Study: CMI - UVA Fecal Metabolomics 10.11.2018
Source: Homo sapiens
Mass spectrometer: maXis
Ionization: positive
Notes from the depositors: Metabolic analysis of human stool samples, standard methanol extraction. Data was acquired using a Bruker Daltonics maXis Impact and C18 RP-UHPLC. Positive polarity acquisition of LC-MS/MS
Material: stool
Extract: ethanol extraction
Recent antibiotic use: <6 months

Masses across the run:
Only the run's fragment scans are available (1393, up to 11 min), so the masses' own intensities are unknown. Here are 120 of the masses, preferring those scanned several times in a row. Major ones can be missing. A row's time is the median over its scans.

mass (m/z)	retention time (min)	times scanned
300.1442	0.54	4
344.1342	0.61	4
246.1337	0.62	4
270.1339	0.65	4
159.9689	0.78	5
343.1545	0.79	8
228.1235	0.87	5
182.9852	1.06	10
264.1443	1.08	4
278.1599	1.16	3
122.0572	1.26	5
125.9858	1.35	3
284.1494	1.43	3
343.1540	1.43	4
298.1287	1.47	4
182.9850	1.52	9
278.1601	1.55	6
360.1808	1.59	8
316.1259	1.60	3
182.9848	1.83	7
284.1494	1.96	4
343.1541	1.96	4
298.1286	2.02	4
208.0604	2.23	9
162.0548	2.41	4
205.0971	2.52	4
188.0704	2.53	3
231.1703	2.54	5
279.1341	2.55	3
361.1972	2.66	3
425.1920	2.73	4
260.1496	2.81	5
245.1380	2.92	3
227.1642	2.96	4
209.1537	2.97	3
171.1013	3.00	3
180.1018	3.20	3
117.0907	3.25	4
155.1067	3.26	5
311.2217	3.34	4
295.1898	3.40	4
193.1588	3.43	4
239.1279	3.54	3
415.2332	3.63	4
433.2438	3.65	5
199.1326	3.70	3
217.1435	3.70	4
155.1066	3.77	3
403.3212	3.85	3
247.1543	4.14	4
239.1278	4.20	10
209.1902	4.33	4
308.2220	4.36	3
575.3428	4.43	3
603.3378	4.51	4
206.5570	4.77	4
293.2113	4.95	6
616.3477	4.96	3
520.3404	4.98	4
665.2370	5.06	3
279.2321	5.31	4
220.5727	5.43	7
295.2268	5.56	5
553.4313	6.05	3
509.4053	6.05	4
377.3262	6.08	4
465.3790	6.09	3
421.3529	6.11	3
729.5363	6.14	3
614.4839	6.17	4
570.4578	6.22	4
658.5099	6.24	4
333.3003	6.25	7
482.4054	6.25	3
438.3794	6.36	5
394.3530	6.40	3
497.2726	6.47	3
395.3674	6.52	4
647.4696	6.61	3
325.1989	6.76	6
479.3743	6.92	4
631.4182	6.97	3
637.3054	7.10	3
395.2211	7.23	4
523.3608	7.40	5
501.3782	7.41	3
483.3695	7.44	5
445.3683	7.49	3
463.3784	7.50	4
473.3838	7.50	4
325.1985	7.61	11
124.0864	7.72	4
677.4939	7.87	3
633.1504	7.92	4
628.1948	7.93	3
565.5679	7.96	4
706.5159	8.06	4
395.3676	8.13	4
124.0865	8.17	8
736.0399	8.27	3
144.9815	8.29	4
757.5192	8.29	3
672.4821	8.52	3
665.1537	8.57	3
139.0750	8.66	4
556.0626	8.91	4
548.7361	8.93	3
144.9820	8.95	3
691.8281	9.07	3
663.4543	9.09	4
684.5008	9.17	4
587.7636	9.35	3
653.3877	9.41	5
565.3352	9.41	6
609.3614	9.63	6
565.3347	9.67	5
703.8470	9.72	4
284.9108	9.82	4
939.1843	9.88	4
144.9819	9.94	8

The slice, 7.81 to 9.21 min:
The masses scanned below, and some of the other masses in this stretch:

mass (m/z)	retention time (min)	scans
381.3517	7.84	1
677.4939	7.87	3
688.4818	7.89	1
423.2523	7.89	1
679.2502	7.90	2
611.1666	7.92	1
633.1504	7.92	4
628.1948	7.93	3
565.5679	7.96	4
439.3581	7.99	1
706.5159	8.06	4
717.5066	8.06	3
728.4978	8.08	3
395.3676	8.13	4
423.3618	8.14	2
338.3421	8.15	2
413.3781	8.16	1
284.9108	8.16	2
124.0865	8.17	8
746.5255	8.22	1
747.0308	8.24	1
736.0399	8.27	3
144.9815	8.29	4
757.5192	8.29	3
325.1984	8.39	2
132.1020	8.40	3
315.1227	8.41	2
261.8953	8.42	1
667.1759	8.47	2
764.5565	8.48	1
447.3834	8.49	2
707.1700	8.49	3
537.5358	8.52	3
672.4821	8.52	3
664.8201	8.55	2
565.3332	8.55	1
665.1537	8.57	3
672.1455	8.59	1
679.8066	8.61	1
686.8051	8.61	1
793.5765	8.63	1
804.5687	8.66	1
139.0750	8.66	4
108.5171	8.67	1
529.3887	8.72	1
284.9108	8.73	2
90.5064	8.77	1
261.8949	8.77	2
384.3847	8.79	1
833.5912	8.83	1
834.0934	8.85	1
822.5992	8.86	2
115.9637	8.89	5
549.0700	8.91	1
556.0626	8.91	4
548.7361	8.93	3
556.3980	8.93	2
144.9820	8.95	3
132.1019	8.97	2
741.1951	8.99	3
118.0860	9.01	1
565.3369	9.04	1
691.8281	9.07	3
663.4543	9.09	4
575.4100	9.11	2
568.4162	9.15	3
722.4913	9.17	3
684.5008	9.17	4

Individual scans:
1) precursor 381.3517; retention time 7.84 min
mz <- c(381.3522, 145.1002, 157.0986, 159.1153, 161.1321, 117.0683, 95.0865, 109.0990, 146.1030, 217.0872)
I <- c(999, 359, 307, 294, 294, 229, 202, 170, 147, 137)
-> Tentative composition C28H45+. A better scan would help confirm this. Much of the strong signal is not assigned to this ion.

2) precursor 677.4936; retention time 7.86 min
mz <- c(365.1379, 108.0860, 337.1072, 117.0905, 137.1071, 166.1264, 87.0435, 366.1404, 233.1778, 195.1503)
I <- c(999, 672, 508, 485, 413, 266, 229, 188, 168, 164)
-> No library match. No formula scored well. Small ions: 137.1071 C8H13N2+, 87.0435 C4H7O2+.

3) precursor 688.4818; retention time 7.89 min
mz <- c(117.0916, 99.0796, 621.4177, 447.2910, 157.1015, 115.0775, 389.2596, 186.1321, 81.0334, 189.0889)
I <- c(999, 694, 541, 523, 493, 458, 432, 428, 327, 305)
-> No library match. No formula scored well. Small ions: 157.1015 C12H13+, 117.0916 C6H13O2+.

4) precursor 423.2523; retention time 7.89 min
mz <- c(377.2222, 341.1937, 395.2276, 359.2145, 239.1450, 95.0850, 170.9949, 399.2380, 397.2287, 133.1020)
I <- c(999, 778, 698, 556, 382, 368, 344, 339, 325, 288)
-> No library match. No formula scored well. Small ions: 133.1020 C10H13+, 95.0850 C7H11+.

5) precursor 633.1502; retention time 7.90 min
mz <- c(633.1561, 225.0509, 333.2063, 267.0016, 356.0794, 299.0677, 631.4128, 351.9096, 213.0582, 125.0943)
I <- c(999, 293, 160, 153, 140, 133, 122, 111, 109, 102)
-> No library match. No formula scored well.

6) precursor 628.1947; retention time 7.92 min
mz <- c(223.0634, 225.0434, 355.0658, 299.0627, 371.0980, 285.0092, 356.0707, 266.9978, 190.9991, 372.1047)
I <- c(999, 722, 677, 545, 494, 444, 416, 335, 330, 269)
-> Reads as siloxane background ion.

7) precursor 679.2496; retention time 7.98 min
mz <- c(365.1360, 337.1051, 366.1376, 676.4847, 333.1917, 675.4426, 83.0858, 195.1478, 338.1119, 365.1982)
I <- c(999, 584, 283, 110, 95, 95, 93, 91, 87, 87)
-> Tentative composition C36H35N6O8+. A better scan would help confirm this.
Peak assignments: 83.0858: C6H11+; 195.1478: C11H19N2O+; 338.1119: C18H16N3O4+

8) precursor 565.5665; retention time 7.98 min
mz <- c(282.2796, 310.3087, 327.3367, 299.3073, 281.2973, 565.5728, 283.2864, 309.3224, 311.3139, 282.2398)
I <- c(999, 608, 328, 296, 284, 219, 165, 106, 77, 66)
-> [M+H]+ of C36H72N2O2; probably N-[2-(hexadecanoylamino)ethyl]octadecanamide, CCCCCCCCCCCCCCCCCC(=O)NCCNC(=O)CCCCCCCCCCCCCCC or a near isomer.
Peak assignments: 282.2796: C18H36NO+; 299.3073: C18H39N2O+; 310.3087: C20H40NO+; 327.3367: C20H43N2O+

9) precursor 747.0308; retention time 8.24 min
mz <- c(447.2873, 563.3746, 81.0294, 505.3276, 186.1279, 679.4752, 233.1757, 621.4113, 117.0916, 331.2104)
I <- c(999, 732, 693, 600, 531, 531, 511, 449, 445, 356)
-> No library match. No formula scored well. Small ions: 117.0916 C6H13O2+.

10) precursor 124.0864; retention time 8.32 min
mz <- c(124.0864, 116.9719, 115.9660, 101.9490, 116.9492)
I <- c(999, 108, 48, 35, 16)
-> Ion formula C6H10N3+; adduct and structure open. A better scan would help confirm this.

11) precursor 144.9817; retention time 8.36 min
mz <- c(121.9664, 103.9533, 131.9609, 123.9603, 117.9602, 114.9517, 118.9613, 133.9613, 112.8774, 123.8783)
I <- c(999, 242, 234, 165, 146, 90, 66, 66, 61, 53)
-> Reads as inorganic or metal-containing ion.

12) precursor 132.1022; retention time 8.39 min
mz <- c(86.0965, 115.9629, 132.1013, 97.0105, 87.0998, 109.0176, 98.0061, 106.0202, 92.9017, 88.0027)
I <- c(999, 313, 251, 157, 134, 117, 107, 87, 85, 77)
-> Tentatively Leucine, CC(C)CC(N)C(=O)O or a related isomer (C6H13NO2, [M+H]+). Likely class: Carboxylic acids and derivatives.
Peak assignments: 86.0965: C5H12N+; 132.1013: C6H14NO2+ precursor

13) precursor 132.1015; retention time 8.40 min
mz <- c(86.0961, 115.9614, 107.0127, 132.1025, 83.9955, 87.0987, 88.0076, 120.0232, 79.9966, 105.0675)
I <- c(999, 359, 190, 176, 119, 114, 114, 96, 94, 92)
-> Likely formula C6H13NO2 ([M+H]+, ion C6H14NO2+).
Peak assignments: 86.0961: C5H12N+; 132.1025: C6H14NO2+ precursor
Candidates for C6H13NO2 [M+H]+, with the chance of each: Leucine, CC(C)CC(N)C(=O)O, p=13%; something else, p=87%

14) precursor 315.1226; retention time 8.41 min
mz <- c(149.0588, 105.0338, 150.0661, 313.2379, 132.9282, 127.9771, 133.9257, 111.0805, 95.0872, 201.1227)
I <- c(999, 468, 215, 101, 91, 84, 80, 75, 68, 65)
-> Likely Diethylene glycol dibenzoate, O=C(OCCOCCOC(=O)c1ccccc1)c1ccccc1 (C18H18O5, [M+H]+).
Peak assignments: 105.0338: C7H5O+ benzoyl; 111.0805: C7H11O+; 149.0588: C9H9O2+ (piece *CCOC(=O)c1ccccc1); 150.0661: C9H10O2+•
Candidates for C18H18O5 [M+H]+, with the chance of each: Diethylene glycol dibenzoate, O=C(OCCOCCOC(=O)c1ccccc1)c1ccccc1, p=82%; something else, p=18%

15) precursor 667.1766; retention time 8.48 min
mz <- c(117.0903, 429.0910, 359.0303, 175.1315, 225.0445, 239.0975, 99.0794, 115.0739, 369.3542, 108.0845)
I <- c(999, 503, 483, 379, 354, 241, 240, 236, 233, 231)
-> Reads as siloxane background ion. A better scan would help confirm this.

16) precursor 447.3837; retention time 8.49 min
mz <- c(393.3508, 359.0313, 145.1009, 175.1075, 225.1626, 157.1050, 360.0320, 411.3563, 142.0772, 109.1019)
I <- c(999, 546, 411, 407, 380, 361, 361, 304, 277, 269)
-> Tentative composition C29H51O3+. Much of the strong signal is not assigned to this ion.

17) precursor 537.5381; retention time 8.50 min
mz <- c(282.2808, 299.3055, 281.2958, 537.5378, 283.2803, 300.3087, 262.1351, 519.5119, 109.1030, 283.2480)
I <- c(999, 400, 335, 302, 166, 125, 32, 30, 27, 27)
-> Tentatively N-[2-(hexadecanoylamino)ethyl]hexadecanamide, CCCCCCCCCCCCCCCC(=O)NCCNC(=O)CCCCCCCCCCCCCCC or a related isomer (C34H68N2O2, [M+H]+).
Peak assignments: 281.2958: C18H37N2+; 282.2808: C18H36NO+; 299.3055: C18H39N2O+; 537.5378: C34H69N2O2+ precursor

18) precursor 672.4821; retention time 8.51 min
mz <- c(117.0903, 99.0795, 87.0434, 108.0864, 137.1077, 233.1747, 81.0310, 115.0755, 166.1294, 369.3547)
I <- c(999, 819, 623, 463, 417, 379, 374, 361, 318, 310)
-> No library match. No formula scored well. Small ions: 137.1077 C8H13N2+, 87.0434 C4H7O2+.

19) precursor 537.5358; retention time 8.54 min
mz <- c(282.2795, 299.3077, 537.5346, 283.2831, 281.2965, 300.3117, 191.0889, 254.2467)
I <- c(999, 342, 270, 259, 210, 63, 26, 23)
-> Likely formula C34H68N2O2 ([M+H]+, ion C34H69N2O2+). A better scan would help confirm this.
Peak assignments: 281.2965: C18H37N2+; 282.2795: C18H36NO+; 537.5346: C34H69N2O2+ precursor
Candidates for C34H68N2O2 [M+H]+, with the chance of each: N-[2-(hexadecanoylamino)ethyl]hexadecanamide, CCCCCCCCCCCCCCCC(=O)NCCNC(=O)CCCCCCCCCCCCCCC, p=22%; 2-hexyl-N-[2-(2-hexyldecanoylamino)ethyl]decanamide, CCCCCCCCC(CCCCCC)C(=O)NCCNC(=O)C(CCCCCC)CCCCCCCC, p=4%; something else, p=74%

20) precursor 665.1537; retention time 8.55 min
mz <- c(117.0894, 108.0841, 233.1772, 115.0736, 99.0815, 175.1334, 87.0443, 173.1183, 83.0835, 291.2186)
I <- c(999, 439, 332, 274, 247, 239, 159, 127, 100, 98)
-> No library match. No formula scored well. Small ions: 99.0815 C6H11O+, 87.0443 C4H7O2+.

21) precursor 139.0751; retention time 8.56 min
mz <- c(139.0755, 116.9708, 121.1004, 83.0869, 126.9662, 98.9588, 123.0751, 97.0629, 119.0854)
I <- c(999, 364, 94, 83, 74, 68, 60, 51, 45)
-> Ion formula C8H11O2+; adduct and structure open. A better scan would help confirm this.

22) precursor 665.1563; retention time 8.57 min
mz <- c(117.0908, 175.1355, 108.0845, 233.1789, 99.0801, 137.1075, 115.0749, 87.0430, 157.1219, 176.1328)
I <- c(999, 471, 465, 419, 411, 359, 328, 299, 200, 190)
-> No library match. No formula scored well. Small ions: 137.1075 C8H13N2+, 87.0430 C4H7O2+.

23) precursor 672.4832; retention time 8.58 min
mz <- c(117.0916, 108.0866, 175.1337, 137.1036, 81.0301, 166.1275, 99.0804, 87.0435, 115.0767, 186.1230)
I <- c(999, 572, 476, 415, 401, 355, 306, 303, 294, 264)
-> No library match. No formula scored well. Small ions: 117.0916 C6H13O2+, 87.0435 C4H7O2+.

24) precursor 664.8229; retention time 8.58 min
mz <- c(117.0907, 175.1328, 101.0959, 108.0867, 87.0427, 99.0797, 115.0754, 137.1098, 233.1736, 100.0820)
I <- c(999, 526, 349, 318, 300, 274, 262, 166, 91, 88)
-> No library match. No formula scored well. Small ions: 87.0427 C4H7O2+.

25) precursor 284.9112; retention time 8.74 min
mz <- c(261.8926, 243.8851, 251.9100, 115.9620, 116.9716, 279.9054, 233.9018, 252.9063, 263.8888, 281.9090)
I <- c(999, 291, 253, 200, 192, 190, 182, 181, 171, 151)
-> Reads as inorganic or metal-containing ion. A better scan would help confirm this.

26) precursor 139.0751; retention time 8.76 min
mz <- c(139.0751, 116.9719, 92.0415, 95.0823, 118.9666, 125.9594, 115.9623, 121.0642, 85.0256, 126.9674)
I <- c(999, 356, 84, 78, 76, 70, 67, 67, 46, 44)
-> Ion formula C8H11O2+; adduct and structure open. A better scan would help confirm this.

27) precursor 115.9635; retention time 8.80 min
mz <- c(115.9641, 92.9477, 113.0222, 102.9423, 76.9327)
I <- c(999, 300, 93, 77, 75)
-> Reads as inorganic or metal-containing ion. A better scan would help confirm this.

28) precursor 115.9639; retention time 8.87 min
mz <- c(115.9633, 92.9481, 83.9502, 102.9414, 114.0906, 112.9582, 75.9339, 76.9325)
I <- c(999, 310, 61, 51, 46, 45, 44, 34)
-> Reads as inorganic or metal-containing ion. A better scan would help confirm this.

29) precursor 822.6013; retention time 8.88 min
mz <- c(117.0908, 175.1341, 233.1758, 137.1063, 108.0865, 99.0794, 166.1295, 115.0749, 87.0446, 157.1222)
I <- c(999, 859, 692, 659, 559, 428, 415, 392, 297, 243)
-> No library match. No formula scored well. Small ions: 87.0446 C4H7O2+.

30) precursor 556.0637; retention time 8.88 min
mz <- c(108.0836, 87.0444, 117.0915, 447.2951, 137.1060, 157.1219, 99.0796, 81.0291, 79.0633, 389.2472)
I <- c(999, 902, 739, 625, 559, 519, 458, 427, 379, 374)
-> Tentative composition C22H18Cl2F6N3O3+.

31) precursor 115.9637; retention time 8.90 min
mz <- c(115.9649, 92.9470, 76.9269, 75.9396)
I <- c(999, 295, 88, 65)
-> Reads as inorganic or metal-containing ion. A better scan would help confirm this.

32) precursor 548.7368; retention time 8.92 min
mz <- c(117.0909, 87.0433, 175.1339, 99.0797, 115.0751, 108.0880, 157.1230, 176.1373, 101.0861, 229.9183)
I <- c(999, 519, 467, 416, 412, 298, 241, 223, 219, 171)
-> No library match. No formula scored well. Small ions: 157.1230 C9H17O2+, 87.0433 C4H7O2+.

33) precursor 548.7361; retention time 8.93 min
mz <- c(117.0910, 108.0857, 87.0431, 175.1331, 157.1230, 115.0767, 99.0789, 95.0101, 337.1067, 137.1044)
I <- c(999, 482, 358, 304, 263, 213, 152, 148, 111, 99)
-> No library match. No formula scored well. Small ions: 157.1230 C9H17O2+, 87.0431 C4H7O2+.

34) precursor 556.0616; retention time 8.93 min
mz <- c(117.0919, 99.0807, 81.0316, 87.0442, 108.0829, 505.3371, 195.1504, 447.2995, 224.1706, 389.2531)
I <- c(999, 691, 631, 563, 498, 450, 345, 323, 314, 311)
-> Tentative composition C22H18Cl2F6N3O3+. A better scan would help confirm this.
Peak assignments: 81.0316: C3H3N3+•; 87.0442: C4H7O2+; 99.0807: C6H11O+; 108.0829: C4H11FNO+; 117.0919: C6H13O2+
Candidates for C22H17Cl2F6N3O3 [M+H]+, with the chance of each: Fluralaner, Cc1cc(C2=NOC(c3cc(Cl)cc(Cl)c3)(C(F)(F)F)C2)ccc1C(=O)NCC(O)=NCC(F)(F)F, p=19%; something else, p=81%

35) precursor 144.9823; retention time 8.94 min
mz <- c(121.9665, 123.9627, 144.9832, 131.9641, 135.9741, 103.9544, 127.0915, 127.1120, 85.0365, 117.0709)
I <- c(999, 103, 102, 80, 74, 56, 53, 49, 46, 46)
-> Reads as inorganic or metal-containing ion.

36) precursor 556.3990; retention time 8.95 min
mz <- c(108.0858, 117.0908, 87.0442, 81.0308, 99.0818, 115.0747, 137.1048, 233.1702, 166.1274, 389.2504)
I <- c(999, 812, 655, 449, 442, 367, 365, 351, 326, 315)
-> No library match. No formula scored well. Small ions: 87.0442 C4H7O2+.

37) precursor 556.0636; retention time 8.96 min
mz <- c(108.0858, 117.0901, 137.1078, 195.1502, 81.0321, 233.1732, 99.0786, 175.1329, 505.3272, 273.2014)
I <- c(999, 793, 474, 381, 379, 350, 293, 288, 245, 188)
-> Tentative composition C22H18Cl2F6N3O3+. A better scan would help confirm this. Much of the strong signal is not assigned to this ion.

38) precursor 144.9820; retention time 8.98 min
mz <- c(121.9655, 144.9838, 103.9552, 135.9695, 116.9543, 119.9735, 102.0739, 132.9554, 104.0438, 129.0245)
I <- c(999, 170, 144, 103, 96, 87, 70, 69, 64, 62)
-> Reads as inorganic or metal-containing ion.

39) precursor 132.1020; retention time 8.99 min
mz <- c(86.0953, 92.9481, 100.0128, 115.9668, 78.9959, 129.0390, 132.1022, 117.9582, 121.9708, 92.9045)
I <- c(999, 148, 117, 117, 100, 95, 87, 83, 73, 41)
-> Likely formula C6H13NO2 ([M+H]+, ion C6H14NO2+). A better scan would help confirm this.
Peak assignments: 86.0953: C5H12N+; 132.1022: C6H14NO2+ precursor

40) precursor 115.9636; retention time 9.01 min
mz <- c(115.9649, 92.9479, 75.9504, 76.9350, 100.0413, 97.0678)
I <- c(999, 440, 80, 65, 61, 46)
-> Reads as inorganic or metal-containing ion. A better scan would help confirm this.

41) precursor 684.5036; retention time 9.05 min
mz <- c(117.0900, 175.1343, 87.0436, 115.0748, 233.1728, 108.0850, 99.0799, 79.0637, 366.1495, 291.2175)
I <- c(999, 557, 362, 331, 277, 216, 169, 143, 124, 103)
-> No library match. No formula scored well. Small ions: 87.0436 C4H7O2+.

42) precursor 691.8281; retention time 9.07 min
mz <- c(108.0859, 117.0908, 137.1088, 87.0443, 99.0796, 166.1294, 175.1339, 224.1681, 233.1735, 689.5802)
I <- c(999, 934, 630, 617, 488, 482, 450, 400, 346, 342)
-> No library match. No formula scored well. Small ions: 87.0443 C4H7O2+.

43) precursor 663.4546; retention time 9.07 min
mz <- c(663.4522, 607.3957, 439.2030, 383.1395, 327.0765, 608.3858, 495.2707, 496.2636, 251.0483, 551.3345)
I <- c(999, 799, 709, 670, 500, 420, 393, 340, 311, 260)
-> Likely formula C42H63O4P ([M+H]+, ion C42H64O4P+).

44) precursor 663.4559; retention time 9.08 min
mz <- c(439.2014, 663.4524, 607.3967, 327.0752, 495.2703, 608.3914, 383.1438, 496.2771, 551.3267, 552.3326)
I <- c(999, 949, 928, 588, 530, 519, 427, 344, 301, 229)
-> Ion formula C42H64O4P+; adduct and structure open. A better scan would help confirm this.

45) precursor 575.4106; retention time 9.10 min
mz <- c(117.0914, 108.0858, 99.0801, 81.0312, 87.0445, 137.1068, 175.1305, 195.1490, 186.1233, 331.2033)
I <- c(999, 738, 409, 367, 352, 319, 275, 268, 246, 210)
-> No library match. No formula scored well. Small ions: 137.1068 C8H13N2+, 117.0914 C6H13O2+, 87.0445 C4H7O2+.

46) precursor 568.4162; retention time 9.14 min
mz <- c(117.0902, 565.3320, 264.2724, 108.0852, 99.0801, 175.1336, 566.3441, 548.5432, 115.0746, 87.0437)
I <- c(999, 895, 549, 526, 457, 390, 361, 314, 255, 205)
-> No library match. No formula scored well. Small ions: 87.0437 C4H7O2+.

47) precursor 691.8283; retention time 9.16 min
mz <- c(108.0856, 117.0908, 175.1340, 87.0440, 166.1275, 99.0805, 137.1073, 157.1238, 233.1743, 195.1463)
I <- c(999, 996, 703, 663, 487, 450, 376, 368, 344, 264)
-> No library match. No formula scored well. Small ions: 137.1073 C8H13N2+, 87.0440 C4H7O2+.

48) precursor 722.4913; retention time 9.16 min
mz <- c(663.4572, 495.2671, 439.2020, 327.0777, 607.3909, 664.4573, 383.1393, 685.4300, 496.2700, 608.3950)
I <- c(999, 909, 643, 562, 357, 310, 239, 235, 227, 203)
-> Tentative composition C44H69NO5P+.
Peak assignments: 383.1393: C22H24O4P+; 439.2020: C26H32O4P+; 495.2671: C30H40O4P+; 607.3909: C38H56O4P+; 608.3950: C38H57O4P+•; 663.4572: C42H64O4P+; 664.4573: C42H65O4P+•

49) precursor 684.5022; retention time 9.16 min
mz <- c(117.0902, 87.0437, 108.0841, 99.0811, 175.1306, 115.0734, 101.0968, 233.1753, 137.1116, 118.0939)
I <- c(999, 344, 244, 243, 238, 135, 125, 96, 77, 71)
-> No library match. No formula scored well. Small ions: 101.0968 C6H13O+, 99.0811 C6H11O+, 87.0437 C4H7O2+.

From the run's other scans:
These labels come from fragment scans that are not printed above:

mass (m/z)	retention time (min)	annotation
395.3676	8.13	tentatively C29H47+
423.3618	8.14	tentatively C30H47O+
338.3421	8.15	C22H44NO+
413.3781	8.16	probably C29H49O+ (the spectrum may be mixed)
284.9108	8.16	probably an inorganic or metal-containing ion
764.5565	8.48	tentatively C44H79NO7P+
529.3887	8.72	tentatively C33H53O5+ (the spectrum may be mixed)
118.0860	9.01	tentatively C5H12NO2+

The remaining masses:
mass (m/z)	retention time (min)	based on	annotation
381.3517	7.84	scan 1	tentatively C28H45+ (the spectrum may be mixed)
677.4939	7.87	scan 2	unlabelled
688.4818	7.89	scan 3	unlabelled
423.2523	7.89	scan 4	unlabelled
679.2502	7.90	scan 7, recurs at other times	tentatively C36H35N6O8+ (perhaps background, or a peak's tail)
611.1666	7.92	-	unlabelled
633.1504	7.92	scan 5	unlabelled
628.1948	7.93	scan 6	probably a siloxane background ion
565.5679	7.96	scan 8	likely N-[2-(hexadecanoylamino)ethyl]octadecanamide or an isomer, C36H72N2O2 [M+H]+, usually a lab contaminant
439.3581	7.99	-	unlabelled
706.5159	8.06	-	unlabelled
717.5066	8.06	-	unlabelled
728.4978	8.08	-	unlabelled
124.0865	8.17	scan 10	probably C6H10N3+
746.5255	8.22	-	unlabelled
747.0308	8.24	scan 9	unlabelled
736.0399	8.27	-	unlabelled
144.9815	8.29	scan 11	probably an inorganic or metal-containing ion
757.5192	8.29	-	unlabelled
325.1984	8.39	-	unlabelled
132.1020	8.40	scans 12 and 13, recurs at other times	tentatively Leucine or an isomer, C6H13NO2 [M+H]+ (perhaps background, or a peak's tail)
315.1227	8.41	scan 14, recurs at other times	likely Diethylene glycol dibenzoate, C18H18O5 [M+H]+, usually a lab contaminant (perhaps background, or a peak's tail)
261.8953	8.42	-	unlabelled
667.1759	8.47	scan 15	probably a siloxane background ion
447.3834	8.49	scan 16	tentatively C29H51O3+ (the spectrum may be mixed)
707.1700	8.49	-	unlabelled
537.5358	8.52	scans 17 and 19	tentatively N-[2-(hexadecanoylamino)ethyl]hexadecanamide or an isomer, C34H68N2O2 [M+H]+, usually a lab contaminant
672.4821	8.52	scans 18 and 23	unlabelled
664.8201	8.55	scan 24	unlabelled
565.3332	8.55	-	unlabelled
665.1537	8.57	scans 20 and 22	unlabelled
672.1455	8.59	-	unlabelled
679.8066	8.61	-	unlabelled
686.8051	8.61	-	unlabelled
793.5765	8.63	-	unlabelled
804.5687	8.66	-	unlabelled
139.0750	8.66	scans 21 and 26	probably C8H11O2+
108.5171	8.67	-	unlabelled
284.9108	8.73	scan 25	probably an inorganic or metal-containing ion
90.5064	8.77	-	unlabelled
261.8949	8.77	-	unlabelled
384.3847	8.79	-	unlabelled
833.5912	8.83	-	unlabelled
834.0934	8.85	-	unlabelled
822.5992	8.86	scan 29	unlabelled
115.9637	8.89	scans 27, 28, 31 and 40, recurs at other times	probably an inorganic or metal-containing ion (perhaps background, or a peak's tail)
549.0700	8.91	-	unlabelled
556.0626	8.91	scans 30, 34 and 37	tentatively C22H18Cl2F6N3O3+
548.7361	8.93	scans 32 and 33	unlabelled
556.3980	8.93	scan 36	unlabelled
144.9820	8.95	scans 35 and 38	probably an inorganic or metal-containing ion
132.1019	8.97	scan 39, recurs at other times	probably C6H13NO2 [M+H]+ (perhaps background, or a peak's tail)
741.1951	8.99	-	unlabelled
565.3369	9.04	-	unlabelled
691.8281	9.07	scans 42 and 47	unlabelled
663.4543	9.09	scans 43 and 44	probably C42H63O4P [M+H]+
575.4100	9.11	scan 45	unlabelled
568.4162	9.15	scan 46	unlabelled
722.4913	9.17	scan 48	tentatively C44H69NO5P+
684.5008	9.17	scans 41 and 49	unlabelled